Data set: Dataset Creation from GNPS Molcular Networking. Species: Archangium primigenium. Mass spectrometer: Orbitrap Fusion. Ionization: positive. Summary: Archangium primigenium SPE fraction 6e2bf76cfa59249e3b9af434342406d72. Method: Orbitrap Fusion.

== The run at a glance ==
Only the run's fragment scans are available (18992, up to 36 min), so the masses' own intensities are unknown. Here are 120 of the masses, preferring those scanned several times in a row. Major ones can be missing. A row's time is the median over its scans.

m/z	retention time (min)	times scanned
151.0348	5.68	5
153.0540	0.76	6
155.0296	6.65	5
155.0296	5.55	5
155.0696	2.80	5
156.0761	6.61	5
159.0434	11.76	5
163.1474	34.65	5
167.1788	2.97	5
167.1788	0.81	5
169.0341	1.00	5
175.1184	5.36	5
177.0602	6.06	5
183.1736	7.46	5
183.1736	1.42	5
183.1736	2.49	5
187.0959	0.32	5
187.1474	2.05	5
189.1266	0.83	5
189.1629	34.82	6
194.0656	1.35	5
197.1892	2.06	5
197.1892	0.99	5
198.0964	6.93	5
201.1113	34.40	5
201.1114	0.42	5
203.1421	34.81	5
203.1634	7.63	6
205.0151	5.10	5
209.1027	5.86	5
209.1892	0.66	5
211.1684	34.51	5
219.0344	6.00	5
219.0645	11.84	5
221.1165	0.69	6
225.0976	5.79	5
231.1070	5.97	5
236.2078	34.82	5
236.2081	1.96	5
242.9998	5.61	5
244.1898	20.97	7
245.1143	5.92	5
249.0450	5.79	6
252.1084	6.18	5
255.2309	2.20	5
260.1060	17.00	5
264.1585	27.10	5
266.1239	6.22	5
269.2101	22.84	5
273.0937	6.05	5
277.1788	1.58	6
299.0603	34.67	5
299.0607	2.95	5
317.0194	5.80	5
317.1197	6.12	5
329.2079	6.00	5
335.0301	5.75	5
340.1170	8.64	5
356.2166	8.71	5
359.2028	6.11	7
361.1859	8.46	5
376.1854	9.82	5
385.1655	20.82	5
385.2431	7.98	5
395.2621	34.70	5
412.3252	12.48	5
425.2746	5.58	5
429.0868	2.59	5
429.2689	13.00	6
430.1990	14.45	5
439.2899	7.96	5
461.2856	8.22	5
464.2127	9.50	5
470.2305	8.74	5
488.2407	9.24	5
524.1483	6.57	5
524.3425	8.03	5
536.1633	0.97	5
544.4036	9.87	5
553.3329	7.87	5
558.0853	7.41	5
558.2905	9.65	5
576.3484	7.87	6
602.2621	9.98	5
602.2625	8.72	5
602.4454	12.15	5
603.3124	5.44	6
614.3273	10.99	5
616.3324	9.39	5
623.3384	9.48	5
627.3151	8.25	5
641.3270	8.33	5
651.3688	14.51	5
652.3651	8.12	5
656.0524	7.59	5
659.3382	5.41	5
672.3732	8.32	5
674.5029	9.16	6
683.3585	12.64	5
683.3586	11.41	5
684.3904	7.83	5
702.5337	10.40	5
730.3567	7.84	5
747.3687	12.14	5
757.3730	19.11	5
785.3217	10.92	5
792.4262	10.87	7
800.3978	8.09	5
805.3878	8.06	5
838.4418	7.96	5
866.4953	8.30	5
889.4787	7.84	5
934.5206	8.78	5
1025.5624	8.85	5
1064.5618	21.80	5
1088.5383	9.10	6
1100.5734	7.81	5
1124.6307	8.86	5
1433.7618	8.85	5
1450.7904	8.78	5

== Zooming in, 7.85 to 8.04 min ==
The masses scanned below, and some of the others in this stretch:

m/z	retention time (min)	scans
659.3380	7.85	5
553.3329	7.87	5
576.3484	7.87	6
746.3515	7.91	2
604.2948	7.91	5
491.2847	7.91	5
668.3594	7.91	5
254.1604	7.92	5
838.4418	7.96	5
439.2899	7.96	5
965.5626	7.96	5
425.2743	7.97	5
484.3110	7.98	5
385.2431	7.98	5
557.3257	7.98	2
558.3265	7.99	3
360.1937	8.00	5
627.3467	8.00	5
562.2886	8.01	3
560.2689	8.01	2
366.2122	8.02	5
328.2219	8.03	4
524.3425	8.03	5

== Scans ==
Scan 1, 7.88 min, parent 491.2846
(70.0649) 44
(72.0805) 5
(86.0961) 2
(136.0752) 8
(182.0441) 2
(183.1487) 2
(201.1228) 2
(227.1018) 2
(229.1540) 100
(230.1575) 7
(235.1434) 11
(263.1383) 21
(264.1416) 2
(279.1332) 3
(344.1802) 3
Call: Ion formula probably C25H39N4O6+.
Fragment ions:
  70.0649 C4H8N+
  72.0805 C4H10N+
  136.0752 C8H10NO+
  229.1540 C11H21N2O3+
  235.1434 C13H19N2O2+
  263.1383 C14H19N2O3+

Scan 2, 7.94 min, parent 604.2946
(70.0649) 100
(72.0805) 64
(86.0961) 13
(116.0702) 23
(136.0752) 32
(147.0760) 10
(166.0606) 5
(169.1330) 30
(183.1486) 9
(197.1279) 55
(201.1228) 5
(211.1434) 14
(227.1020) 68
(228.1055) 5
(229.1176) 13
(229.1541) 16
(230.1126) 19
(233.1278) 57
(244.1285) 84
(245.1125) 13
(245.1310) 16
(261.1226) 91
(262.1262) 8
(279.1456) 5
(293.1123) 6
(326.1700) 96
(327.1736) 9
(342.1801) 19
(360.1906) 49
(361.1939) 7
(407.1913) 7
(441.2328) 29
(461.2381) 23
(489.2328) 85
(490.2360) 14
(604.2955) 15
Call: [M+H]+ of C29H41N5O9; probably beta-casochemotide-1, CC(C)C(NC(=O)C1CCCN1C(=O)C(N)Cc1ccc(O)cc1)C(=O)NC(CCC(=O)O)C(=O)N1CCCC1C(=O)O or a near isomer. Likely class: Polypeptides.
Fragment ions:
  70.0649 C4H8N+
  72.0805 C4H10N+
  86.0961 C5H12N+
  116.0702 C5H10NO2+
  136.0752 C8H10NO+
  147.0760 C5H11N2O3+
  166.0606 C7H8N3O2+
  169.1330 C9H17N2O+
  183.1486 C10H19N2O+
  197.1279 C10H17N2O2+
  201.1228 C9H17N2O3+
  211.1434 C11H19N2O2+
  227.1020 C10H15N2O4+
  229.1176 C10H17N2O4+
  229.1541 C11H21N2O3+
  230.1126 C9H16N3O4+
  233.1278 C13H17N2O2+
  244.1285 C10H18N3O4+
  245.1125 C10H17N2O5+
  261.1226 C14H17N2O3+
  293.1123 C14H17N2O5+
  326.1700 C15H24N3O5+
  342.1801 C19H24N3O3+
  360.1906 C19H26N3O4+
  407.1913 C19H27N4O6+
  441.2328 C20H33N4O7+
  461.2381 C23H33N4O6+
  489.2328 C24H33N4O7+
  604.2955 C29H42N5O9+ precursor

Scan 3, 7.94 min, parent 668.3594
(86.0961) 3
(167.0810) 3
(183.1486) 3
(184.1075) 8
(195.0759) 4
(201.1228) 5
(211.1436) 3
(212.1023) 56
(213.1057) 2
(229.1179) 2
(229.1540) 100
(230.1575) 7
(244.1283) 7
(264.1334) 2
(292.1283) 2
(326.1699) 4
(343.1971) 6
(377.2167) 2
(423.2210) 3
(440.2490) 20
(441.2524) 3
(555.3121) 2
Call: Likely formula C30H49N7O10 ([M+H]+, ion C30H50N7O10+). Likely class: Peptidomimetics.
Fragment ions:
  184.1075 C8H14N3O2+
  195.0759 C9H11N2O3+
  201.1228 C9H17N2O3+
  212.1023 C9H14N3O3+
  229.1540 C11H21N2O3+
  244.1283 C10H18N3O4+
  343.1971 C15H27N4O5+
  440.2490 C20H34N5O6+

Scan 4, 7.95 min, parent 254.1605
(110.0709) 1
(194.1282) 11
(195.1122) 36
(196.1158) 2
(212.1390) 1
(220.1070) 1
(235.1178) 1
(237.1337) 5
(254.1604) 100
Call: Likely formula C11H19N5O2 ([M+H]+, ion C11H20N5O2+). Likely class: Carboxylic acids and derivatives.
Chance of each structure for C11H19N5O2 [M+H]+:
  Verpacamide A, NC(N)=NCCCC1NC(=O)C2CCCN2C1=O: 43%
  not listed: 57%
Fragment ions:
  194.1282 C10H16N3O+ loss of CH4N2O
  195.1122 C10H15N2O2+ loss of CH5N3
  237.1337 C11H17N4O2+ loss of NH3
  254.1604 C11H20N5O2+ precursor

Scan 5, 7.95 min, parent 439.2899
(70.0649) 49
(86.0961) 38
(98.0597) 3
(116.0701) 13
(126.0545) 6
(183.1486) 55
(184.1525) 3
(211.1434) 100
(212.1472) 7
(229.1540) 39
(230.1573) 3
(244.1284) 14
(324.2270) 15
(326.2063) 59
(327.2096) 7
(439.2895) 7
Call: Likely formula C22H38N4O5 ([M+H]+, ion C22H39N4O5+). Likely class: Polypeptides.
Chance of each structure for C22H38N4O5 [M+H]+:
  CC(C)CC(N)C(=O)N1CCCC1C(=O)N1CCCC1C(=O)NC(CC(C)C)C(=O)O: 4%
  CCC(C)C(NC(=O)C1CCCN1C(=O)C1CCCN1C(=O)C(N)CC(C)C)C(=O)O (in silico): 4%
  CCC(C)C(N)C(=O)N1CCCC1C(=O)N1CCCC1C(=O)NC(C(=O)O)C(C)CC (in silico): 3%
  CCC(C)C(N)C(=O)N1CCCC1C(=O)N1CCCC1C(=O)NC(CC(C)C)C(=O)O (in silico): 3%
  not listed: 86%
Fragment ions:
  70.0649 C4H8N+
  86.0961 C5H12N+
  116.0701 C5H10NO2+
  126.0545 C6H8NO2+
  183.1486 C10H19N2O+
  211.1434 C11H19N2O2+
  229.1540 C11H21N2O3+
  244.1284 C10H18N3O4+
  324.2270 C17H30N3O3+
  326.2063 C16H28N3O4+
  439.2895 C22H39N4O5+ precursor

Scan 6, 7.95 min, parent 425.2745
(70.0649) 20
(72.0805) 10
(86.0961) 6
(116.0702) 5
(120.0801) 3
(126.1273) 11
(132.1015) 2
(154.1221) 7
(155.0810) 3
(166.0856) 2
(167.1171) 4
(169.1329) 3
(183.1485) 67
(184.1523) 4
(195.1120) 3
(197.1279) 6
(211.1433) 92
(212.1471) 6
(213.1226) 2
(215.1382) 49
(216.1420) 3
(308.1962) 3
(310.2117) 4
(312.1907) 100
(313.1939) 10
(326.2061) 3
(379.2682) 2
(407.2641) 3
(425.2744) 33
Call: Likely formula C21H36N4O5 ([M+H]+, ion C21H37N4O5+). Likely class: Polypeptides.
Fragment ions:
  70.0649 C4H8N+
  72.0805 C4H10N+
  86.0961 C5H12N+
  116.0702 C5H10NO2+
  126.1273 C8H16N+
  154.1221 C9H16NO+
  167.1171 C9H15N2O+
  183.1485 C10H19N2O+
  197.1279 C10H17N2O2+
  211.1433 C11H19N2O2+
  215.1382 C10H19N2O3+
  310.2117 C16H28N3O3+
  312.1907 C15H26N3O4+
  425.2744 C21H37N4O5+ precursor

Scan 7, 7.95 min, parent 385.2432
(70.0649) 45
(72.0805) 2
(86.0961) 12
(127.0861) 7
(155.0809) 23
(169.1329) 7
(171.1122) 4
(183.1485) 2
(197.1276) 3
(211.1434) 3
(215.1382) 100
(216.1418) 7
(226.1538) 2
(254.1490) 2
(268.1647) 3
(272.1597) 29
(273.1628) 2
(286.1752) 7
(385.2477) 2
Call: Likely formula C18H32N4O5 ([M+H]+, ion C18H33N4O5+). Likely class: Polypeptides.
Chance of each structure for C18H32N4O5 [M+H]+:
  CCC(C)C(N)C(=O)NCC(=O)N1CCCC1C(=O)NC(C(=O)O)C(C)C (in silico): 11%
  CC(C)CC(N)C(=O)NCC(=O)N1CCCC1C(=O)NC(C(=O)O)C(C)C (in silico): 11%
  not listed: 78%
Fragment ions:
  70.0649 C4H8N+
  86.0961 C5H12N+
  127.0861 C6H11N2O+
  155.0809 C7H11N2O2+
  169.1329 C9H17N2O+
  215.1382 C10H19N2O3+
  272.1597 C12H22N3O4+
  286.1752 C13H24N3O4+ loss of C5H9NO
  385.2477 C18H33N4O5+ precursor

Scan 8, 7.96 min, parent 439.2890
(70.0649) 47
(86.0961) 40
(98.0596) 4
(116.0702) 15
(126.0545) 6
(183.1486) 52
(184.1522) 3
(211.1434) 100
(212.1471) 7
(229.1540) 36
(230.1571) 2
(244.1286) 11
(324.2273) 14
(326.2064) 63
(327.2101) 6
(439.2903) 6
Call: Likely formula C22H38N4O5 ([M+H]+, ion C22H39N4O5+). Likely class: Polypeptides.
Chance of each structure for C22H38N4O5 [M+H]+:
  CC(C)CC(N)C(=O)N1CCCC1C(=O)N1CCCC1C(=O)NC(CC(C)C)C(=O)O: 4%
  CCC(C)C(NC(=O)C1CCCN1C(=O)C1CCCN1C(=O)C(N)CC(C)C)C(=O)O (in silico): 4%
  CCC(C)C(N)C(=O)N1CCCC1C(=O)N1CCCC1C(=O)NC(C(=O)O)C(C)CC (in silico): 3%
  CCC(C)C(N)C(=O)N1CCCC1C(=O)N1CCCC1C(=O)NC(CC(C)C)C(=O)O (in silico): 3%
  not listed: 86%
Fragment ions:
  70.0649 C4H8N+
  86.0961 C5H12N+
  116.0702 C5H10NO2+
  126.0545 C6H8NO2+
  183.1486 C10H19N2O+
  211.1434 C11H19N2O2+
  229.1540 C11H21N2O3+
  244.1286 C10H18N3O4+
  324.2273 C17H30N3O3+
  326.2064 C16H28N3O4+
  439.2903 C22H39N4O5+ precursor

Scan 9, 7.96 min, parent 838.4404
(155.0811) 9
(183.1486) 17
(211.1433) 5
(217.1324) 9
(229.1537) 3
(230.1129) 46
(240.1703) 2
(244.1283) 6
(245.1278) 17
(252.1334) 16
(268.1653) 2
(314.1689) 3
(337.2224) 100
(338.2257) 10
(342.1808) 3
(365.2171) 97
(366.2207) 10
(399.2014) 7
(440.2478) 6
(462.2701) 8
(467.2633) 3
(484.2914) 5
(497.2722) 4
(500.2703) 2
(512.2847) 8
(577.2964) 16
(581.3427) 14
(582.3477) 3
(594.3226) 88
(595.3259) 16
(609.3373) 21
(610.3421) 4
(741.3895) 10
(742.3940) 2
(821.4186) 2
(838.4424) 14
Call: [M+H]+ of C41H59N9O10; a weak lead is CCC(C)C(NC(=O)C1CCCN1C(=O)CNC(=O)C1CCCN1C(=O)C(Cc1ccccc1)NC(=O)C1CCCN1)C(=O)N1CCCC1C(=O)NC(CC(N)=O)C(=O)O or something close to it. Likely class: Peptidomimetics.
Fragment ions:
  155.0811 C7H11N2O2+
  183.1486 C10H19N2O+
  211.1433 C11H19N2O2+
  217.1324 C13H17N2O+
  230.1129 C9H16N3O4+
  244.1283 C10H18N3O4+
  245.1278 C14H17N2O2+
  252.1334 C12H18N3O3+
  337.2224 C17H29N4O3+
  365.2171 C18H29N4O4+
  577.2964 C27H41N6O8+
  594.3226 C27H44N7O8+
  741.3895 C36H53N8O9+ loss of C5H7NO
  838.4424 C41H60N9O10+ precursor

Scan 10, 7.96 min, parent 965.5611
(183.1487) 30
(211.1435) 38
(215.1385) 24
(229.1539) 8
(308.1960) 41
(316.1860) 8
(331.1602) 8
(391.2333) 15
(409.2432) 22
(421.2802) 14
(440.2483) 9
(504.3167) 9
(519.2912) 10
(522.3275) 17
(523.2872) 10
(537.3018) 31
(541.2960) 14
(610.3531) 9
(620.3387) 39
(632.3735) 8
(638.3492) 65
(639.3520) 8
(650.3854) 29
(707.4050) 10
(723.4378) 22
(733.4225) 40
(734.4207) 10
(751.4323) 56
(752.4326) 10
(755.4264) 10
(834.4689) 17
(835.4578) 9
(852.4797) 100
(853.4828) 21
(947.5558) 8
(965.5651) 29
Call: Likely formula C45H76N10O13 ([M+H]+, ion C45H77N10O13+). Likely class: Polypeptides.
Chance of each structure for C45H76N10O13 [M+H]+:
  CCC(C)C(N)C(=O)N1CCCC1C(=O)N1CCCC1C(=O)NC(CC(C)C)C(=O)NC(C(=O)NC(CCC(N)=O)C(=O)NC(C(=O)N1CCCC1C(=O)NC(C(=O)O)C(C)C)C(C)O)C(C)O: 44%
  not listed: 56%
Fragment ions:
  183.1487 C10H19N2O+
  211.1435 C11H19N2O2+
  215.1385 C10H19N2O3+
  229.1539 C11H21N2O3+
  308.1960 C16H26N3O3+
  331.1602 C13H23N4O6+
  734.4207 C38H60N3O11+
  751.4323 C35H59N8O10+
  755.4264 C34H59N8O11+
  834.4689 C39H64N9O11+
  852.4797 C39H66N9O12+
  965.5651 C45H77N10O13+ precursor

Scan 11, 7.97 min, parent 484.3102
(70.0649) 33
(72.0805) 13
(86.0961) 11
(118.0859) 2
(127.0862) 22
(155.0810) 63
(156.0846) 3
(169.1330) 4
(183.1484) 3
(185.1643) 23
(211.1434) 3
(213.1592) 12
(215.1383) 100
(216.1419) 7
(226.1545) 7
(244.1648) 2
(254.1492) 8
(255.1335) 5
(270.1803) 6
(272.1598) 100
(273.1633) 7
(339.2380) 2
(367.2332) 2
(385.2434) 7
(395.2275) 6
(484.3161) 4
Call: [M+H]+ of C23H41N5O6; a weak lead is CC(C)CC(NC(=O)C(N)C(C)C)C(=O)NCC(=O)N1CCCC1C(=O)NC(C(=O)O)C(C)C or something close to it. Likely class: Polypeptides.
Chance of each structure for C23H41N5O6 [M+H]+:
  CC(C)CC(NC(=O)C(N)C(C)C)C(=O)NCC(=O)N1CCCC1C(=O)NC(C(=O)O)C(C)C: 32%
  CCC(C)C(NC(=O)C(N)C(C)C)C(=O)NCC(=O)N1CCCC1C(=O)NC(C(=O)O)C(C)C (in silico): 4%
  CCC(C)C(N)C(=O)NC(C(=O)NCC(=O)N1CCCC1C(=O)NC(C(=O)O)C(C)C)C(C)C (in silico): 4%
  not listed: 60%
Fragment ions:
  70.0649 C4H8N+
  72.0805 C4H10N+
  86.0961 C5H12N+
  127.0862 C6H11N2O+
  155.0810 C7H11N2O2+
  185.1643 C10H21N2O+
  213.1592 C11H21N2O2+
  215.1383 C10H19N2O3+
  226.1545 C11H20N3O2+
  254.1492 C12H20N3O3+
  255.1335 C12H19N2O4+
  270.1803 C13H24N3O3+
  272.1598 C12H22N3O4+
  385.2434 C18H33N4O5+ loss of C5H9NO
  395.2275 C19H31N4O5+ loss of C4H11NO
  484.3161 C23H42N5O6+ precursor

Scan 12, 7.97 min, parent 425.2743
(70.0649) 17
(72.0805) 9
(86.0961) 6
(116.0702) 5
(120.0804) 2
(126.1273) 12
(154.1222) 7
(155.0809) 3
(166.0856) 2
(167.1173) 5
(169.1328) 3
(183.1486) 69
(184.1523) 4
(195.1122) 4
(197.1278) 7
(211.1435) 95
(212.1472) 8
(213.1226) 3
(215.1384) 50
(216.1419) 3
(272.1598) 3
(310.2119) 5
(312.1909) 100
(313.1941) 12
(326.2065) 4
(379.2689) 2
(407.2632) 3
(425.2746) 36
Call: Likely formula C21H36N4O5 ([M+H]+, ion C21H37N4O5+). Likely class: Polypeptides.
Fragment ions:
  70.0649 C4H8N+
  72.0805 C4H10N+
  86.0961 C5H12N+
  116.0702 C5H10NO2+
  126.1273 C8H16N+
  154.1222 C9H16NO+
  167.1173 C9H15N2O+
  183.1486 C10H19N2O+
  195.1122 C10H15N2O2+
  197.1278 C10H17N2O2+
  211.1435 C11H19N2O2+
  215.1384 C10H19N2O3+
  310.2119 C16H28N3O3+
  312.1909 C15H26N3O4+
  326.2065 C16H28N3O4+ loss of C5H9NO
  425.2746 C21H37N4O5+ precursor

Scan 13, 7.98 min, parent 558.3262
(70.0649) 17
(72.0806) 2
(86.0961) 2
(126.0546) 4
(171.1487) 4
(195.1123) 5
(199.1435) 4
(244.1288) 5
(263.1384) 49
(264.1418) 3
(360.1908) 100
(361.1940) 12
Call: [M+H]+ of C29H43N5O6; a weak lead is CC(C)C(N)C(=O)NC(C(=O)N1CCCC1C(=O)N1CCCC1C(=O)NC(Cc1ccccc1)C(=O)O)C(C)C or something close to it. Likely class: Polypeptides.
Fragment ions:
  70.0649 C4H8N+
  195.1123 C10H15N2O2+
  199.1435 C10H19N2O2+
  244.1288 C10H18N3O4+
  263.1384 C14H19N2O3+
  360.1908 C19H26N3O4+

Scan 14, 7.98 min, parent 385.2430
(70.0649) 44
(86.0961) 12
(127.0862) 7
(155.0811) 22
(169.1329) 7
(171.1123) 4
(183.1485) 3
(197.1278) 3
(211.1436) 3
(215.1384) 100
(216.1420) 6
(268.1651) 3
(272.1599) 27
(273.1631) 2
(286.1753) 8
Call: Likely formula C18H32N4O5 ([M+H]+, ion C18H33N4O5+). Likely class: Polypeptides.
Chance of each structure for C18H32N4O5 [M+H]+:
  CCC(C)C(N)C(=O)NCC(=O)N1CCCC1C(=O)NC(C(=O)O)C(C)C (in silico): 11%
  CC(C)CC(N)C(=O)NCC(=O)N1CCCC1C(=O)NC(C(=O)O)C(C)C (in silico): 11%
  not listed: 78%
Fragment ions:
  70.0649 C4H8N+
  86.0961 C5H12N+
  127.0862 C6H11N2O+
  155.0811 C7H11N2O2+
  169.1329 C9H17N2O+
  171.1123 C8H15N2O2+
  215.1384 C10H19N2O3+
  272.1599 C12H22N3O4+
  286.1753 C13H24N3O4+ loss of C5H9NO

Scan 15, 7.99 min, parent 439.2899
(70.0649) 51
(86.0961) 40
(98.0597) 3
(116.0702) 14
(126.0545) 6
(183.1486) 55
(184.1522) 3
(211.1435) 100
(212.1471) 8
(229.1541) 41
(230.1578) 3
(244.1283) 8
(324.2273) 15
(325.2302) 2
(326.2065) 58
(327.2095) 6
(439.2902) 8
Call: Likely formula C22H38N4O5 ([M+H]+, ion C22H39N4O5+). Likely class: Polypeptides.
Chance of each structure for C22H38N4O5 [M+H]+:
  CC(C)CC(N)C(=O)N1CCCC1C(=O)N1CCCC1C(=O)NC(CC(C)C)C(=O)O: 4%
  CCC(C)C(NC(=O)C1CCCN1C(=O)C1CCCN1C(=O)C(N)CC(C)C)C(=O)O (in silico): 4%
  CCC(C)C(N)C(=O)N1CCCC1C(=O)N1CCCC1C(=O)NC(C(=O)O)C(C)CC (in silico): 3%
  CCC(C)C(N)C(=O)N1CCCC1C(=O)N1CCCC1C(=O)NC(CC(C)C)C(=O)O (in silico): 3%
  not listed: 86%
Fragment ions:
  70.0649 C4H8N+
  86.0961 C5H12N+
  116.0702 C5H10NO2+
  126.0545 C6H8NO2+
  183.1486 C10H19N2O+
  211.1435 C11H19N2O2+
  229.1541 C11H21N2O3+
  244.1283 C10H18N3O4+
  324.2273 C17H30N3O3+
  326.2065 C16H28N3O4+
  439.2902 C22H39N4O5+ precursor

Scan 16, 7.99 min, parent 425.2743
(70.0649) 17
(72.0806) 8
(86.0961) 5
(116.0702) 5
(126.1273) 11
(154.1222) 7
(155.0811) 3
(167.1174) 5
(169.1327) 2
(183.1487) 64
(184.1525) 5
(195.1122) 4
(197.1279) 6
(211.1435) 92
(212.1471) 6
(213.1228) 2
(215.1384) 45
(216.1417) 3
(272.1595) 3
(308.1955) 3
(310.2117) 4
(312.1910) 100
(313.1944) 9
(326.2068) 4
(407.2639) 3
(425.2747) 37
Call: Likely formula C21H36N4O5 ([M+H]+, ion C21H37N4O5+). Likely class: Polypeptides.
Fragment ions:
  70.0649 C4H8N+
  72.0806 C4H10N+
  86.0961 C5H12N+
  116.0702 C5H10NO2+
  126.1273 C8H16N+
  154.1222 C9H16NO+
  167.1174 C9H15N2O+
  183.1487 C10H19N2O+
  195.1122 C10H15N2O2+
  197.1279 C10H17N2O2+
  211.1435 C11H19N2O2+
  215.1384 C10H19N2O3+
  310.2117 C16H28N3O3+
  312.1910 C15H26N3O4+
  425.2747 C21H37N4O5+ precursor

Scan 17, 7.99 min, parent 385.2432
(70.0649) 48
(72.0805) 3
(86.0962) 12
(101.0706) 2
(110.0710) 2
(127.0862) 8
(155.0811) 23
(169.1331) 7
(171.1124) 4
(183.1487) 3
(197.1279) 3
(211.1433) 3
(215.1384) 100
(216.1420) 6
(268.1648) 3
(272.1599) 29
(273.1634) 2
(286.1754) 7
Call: Likely formula C18H32N4O5 ([M+H]+, ion C18H33N4O5+). Likely class: Polypeptides.
Chance of each structure for C18H32N4O5 [M+H]+:
  CC(C)CC(N)C(=O)NCC(=O)N1CCCC1C(=O)NC(C(=O)O)C(C)C (in silico): 11%
  CCC(C)C(N)C(=O)NCC(=O)N1CCCC1C(=O)NC(C(=O)O)C(C)C (in silico): 9%
  not listed: 80%
Fragment ions:
  70.0649 C4H8N+
  86.0962 C5H12N+
  127.0862 C6H11N2O+
  155.0811 C7H11N2O2+
  169.1331 C9H17N2O+
  171.1124 C8H15N2O2+
  215.1384 C10H19N2O3+
  272.1599 C12H22N3O4+
  286.1754 C13H24N3O4+ loss of C5H9NO

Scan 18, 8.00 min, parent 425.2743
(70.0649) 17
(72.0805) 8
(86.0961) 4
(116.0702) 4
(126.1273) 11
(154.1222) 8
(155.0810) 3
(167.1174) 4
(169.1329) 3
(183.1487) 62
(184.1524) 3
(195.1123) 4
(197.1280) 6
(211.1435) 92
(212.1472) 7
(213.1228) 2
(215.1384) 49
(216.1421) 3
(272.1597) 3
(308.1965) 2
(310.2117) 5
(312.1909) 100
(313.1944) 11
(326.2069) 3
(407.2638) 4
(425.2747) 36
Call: Likely formula C21H36N4O5 ([M+H]+, ion C21H37N4O5+). Likely class: Polypeptides.
Fragment ions:
  70.0649 C4H8N+
  72.0805 C4H10N+
  86.0961 C5H12N+
  116.0702 C5H10NO2+
  126.1273 C8H16N+
  154.1222 C9H16NO+
  167.1174 C9H15N2O+
  183.1487 C10H19N2O+
  197.1280 C10H17N2O2+
  211.1435 C11H19N2O2+
  215.1384 C10H19N2O3+
  310.2117 C16H28N3O3+
  312.1909 C15H26N3O4+
  425.2747 C21H37N4O5+ precursor

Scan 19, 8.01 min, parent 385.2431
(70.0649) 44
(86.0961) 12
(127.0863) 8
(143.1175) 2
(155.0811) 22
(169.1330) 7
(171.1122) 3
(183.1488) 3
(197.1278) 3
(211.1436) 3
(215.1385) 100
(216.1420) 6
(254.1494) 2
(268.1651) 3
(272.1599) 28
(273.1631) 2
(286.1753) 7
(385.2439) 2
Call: Likely formula C18H32N4O5 ([M+H]+, ion C18H33N4O5+). Likely class: Polypeptides.
Chance of each structure for C18H32N4O5 [M+H]+:
  CC(C)CC(N)C(=O)NCC(=O)N1CCCC1C(=O)NC(C(=O)O)C(C)C (in silico): 11%
  CCC(C)C(N)C(=O)NCC(=O)N1CCCC1C(=O)NC(C(=O)O)C(C)C (in silico): 9%
  not listed: 80%
Fragment ions:
  70.0649 C4H8N+
  86.0961 C5H12N+
  127.0863 C6H11N2O+
  155.0811 C7H11N2O2+
  169.1330 C9H17N2O+
  215.1385 C10H19N2O3+
  272.1599 C12H22N3O4+
  286.1753 C13H24N3O4+ loss of C5H9NO
  385.2439 C18H33N4O5+ precursor

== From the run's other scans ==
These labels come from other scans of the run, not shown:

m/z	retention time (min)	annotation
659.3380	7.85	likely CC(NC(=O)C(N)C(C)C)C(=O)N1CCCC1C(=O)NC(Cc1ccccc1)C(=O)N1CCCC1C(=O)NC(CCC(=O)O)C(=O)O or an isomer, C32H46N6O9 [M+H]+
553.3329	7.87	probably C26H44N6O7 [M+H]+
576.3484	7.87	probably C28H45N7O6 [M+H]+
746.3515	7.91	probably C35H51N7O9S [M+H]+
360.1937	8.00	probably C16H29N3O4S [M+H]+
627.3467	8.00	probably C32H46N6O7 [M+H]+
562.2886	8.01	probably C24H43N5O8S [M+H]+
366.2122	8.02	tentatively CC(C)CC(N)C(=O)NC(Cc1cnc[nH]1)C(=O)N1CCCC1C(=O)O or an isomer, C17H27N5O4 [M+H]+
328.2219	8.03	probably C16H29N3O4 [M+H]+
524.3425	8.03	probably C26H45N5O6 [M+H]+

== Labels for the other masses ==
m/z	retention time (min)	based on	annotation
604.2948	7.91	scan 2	likely beta-casochemotide-1 or an isomer, C29H41N5O9 [M+H]+
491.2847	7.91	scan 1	tentatively C25H39N4O6+
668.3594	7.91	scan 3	probably C30H49N7O10 [M+H]+
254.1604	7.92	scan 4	probably C11H19N5O2 [M+H]+
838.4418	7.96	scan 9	tentatively CCC(C)C(NC(=O)C1CCCN1C(=O)CNC(=O)C1CCCN1C(=O)C(Cc1ccccc1)NC(=O)C1CCCN1)C(=O)N1CCCC1C(=O)NC(CC(N)=O)C(=O)O or an isomer, C41H59N9O10 [M+H]+
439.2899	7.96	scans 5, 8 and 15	probably C22H38N4O5 [M+H]+
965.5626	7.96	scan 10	probably C45H76N10O13 [M+H]+
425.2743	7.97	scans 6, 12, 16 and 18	probably C21H36N4O5 [M+H]+
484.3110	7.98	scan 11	tentatively CC(C)CC(NC(=O)C(N)C(C)C)C(=O)NCC(=O)N1CCCC1C(=O)NC(C(=O)O)C(C)C or an isomer, C23H41N5O6 [M+H]+
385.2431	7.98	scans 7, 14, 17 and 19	probably C18H32N4O5 [M+H]+
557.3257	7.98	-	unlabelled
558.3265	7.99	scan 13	tentatively CC(C)C(N)C(=O)NC(C(=O)N1CCCC1C(=O)N1CCCC1C(=O)NC(Cc1ccccc1)C(=O)O)C(C)C or an isomer, C29H43N5O6 [M+H]+
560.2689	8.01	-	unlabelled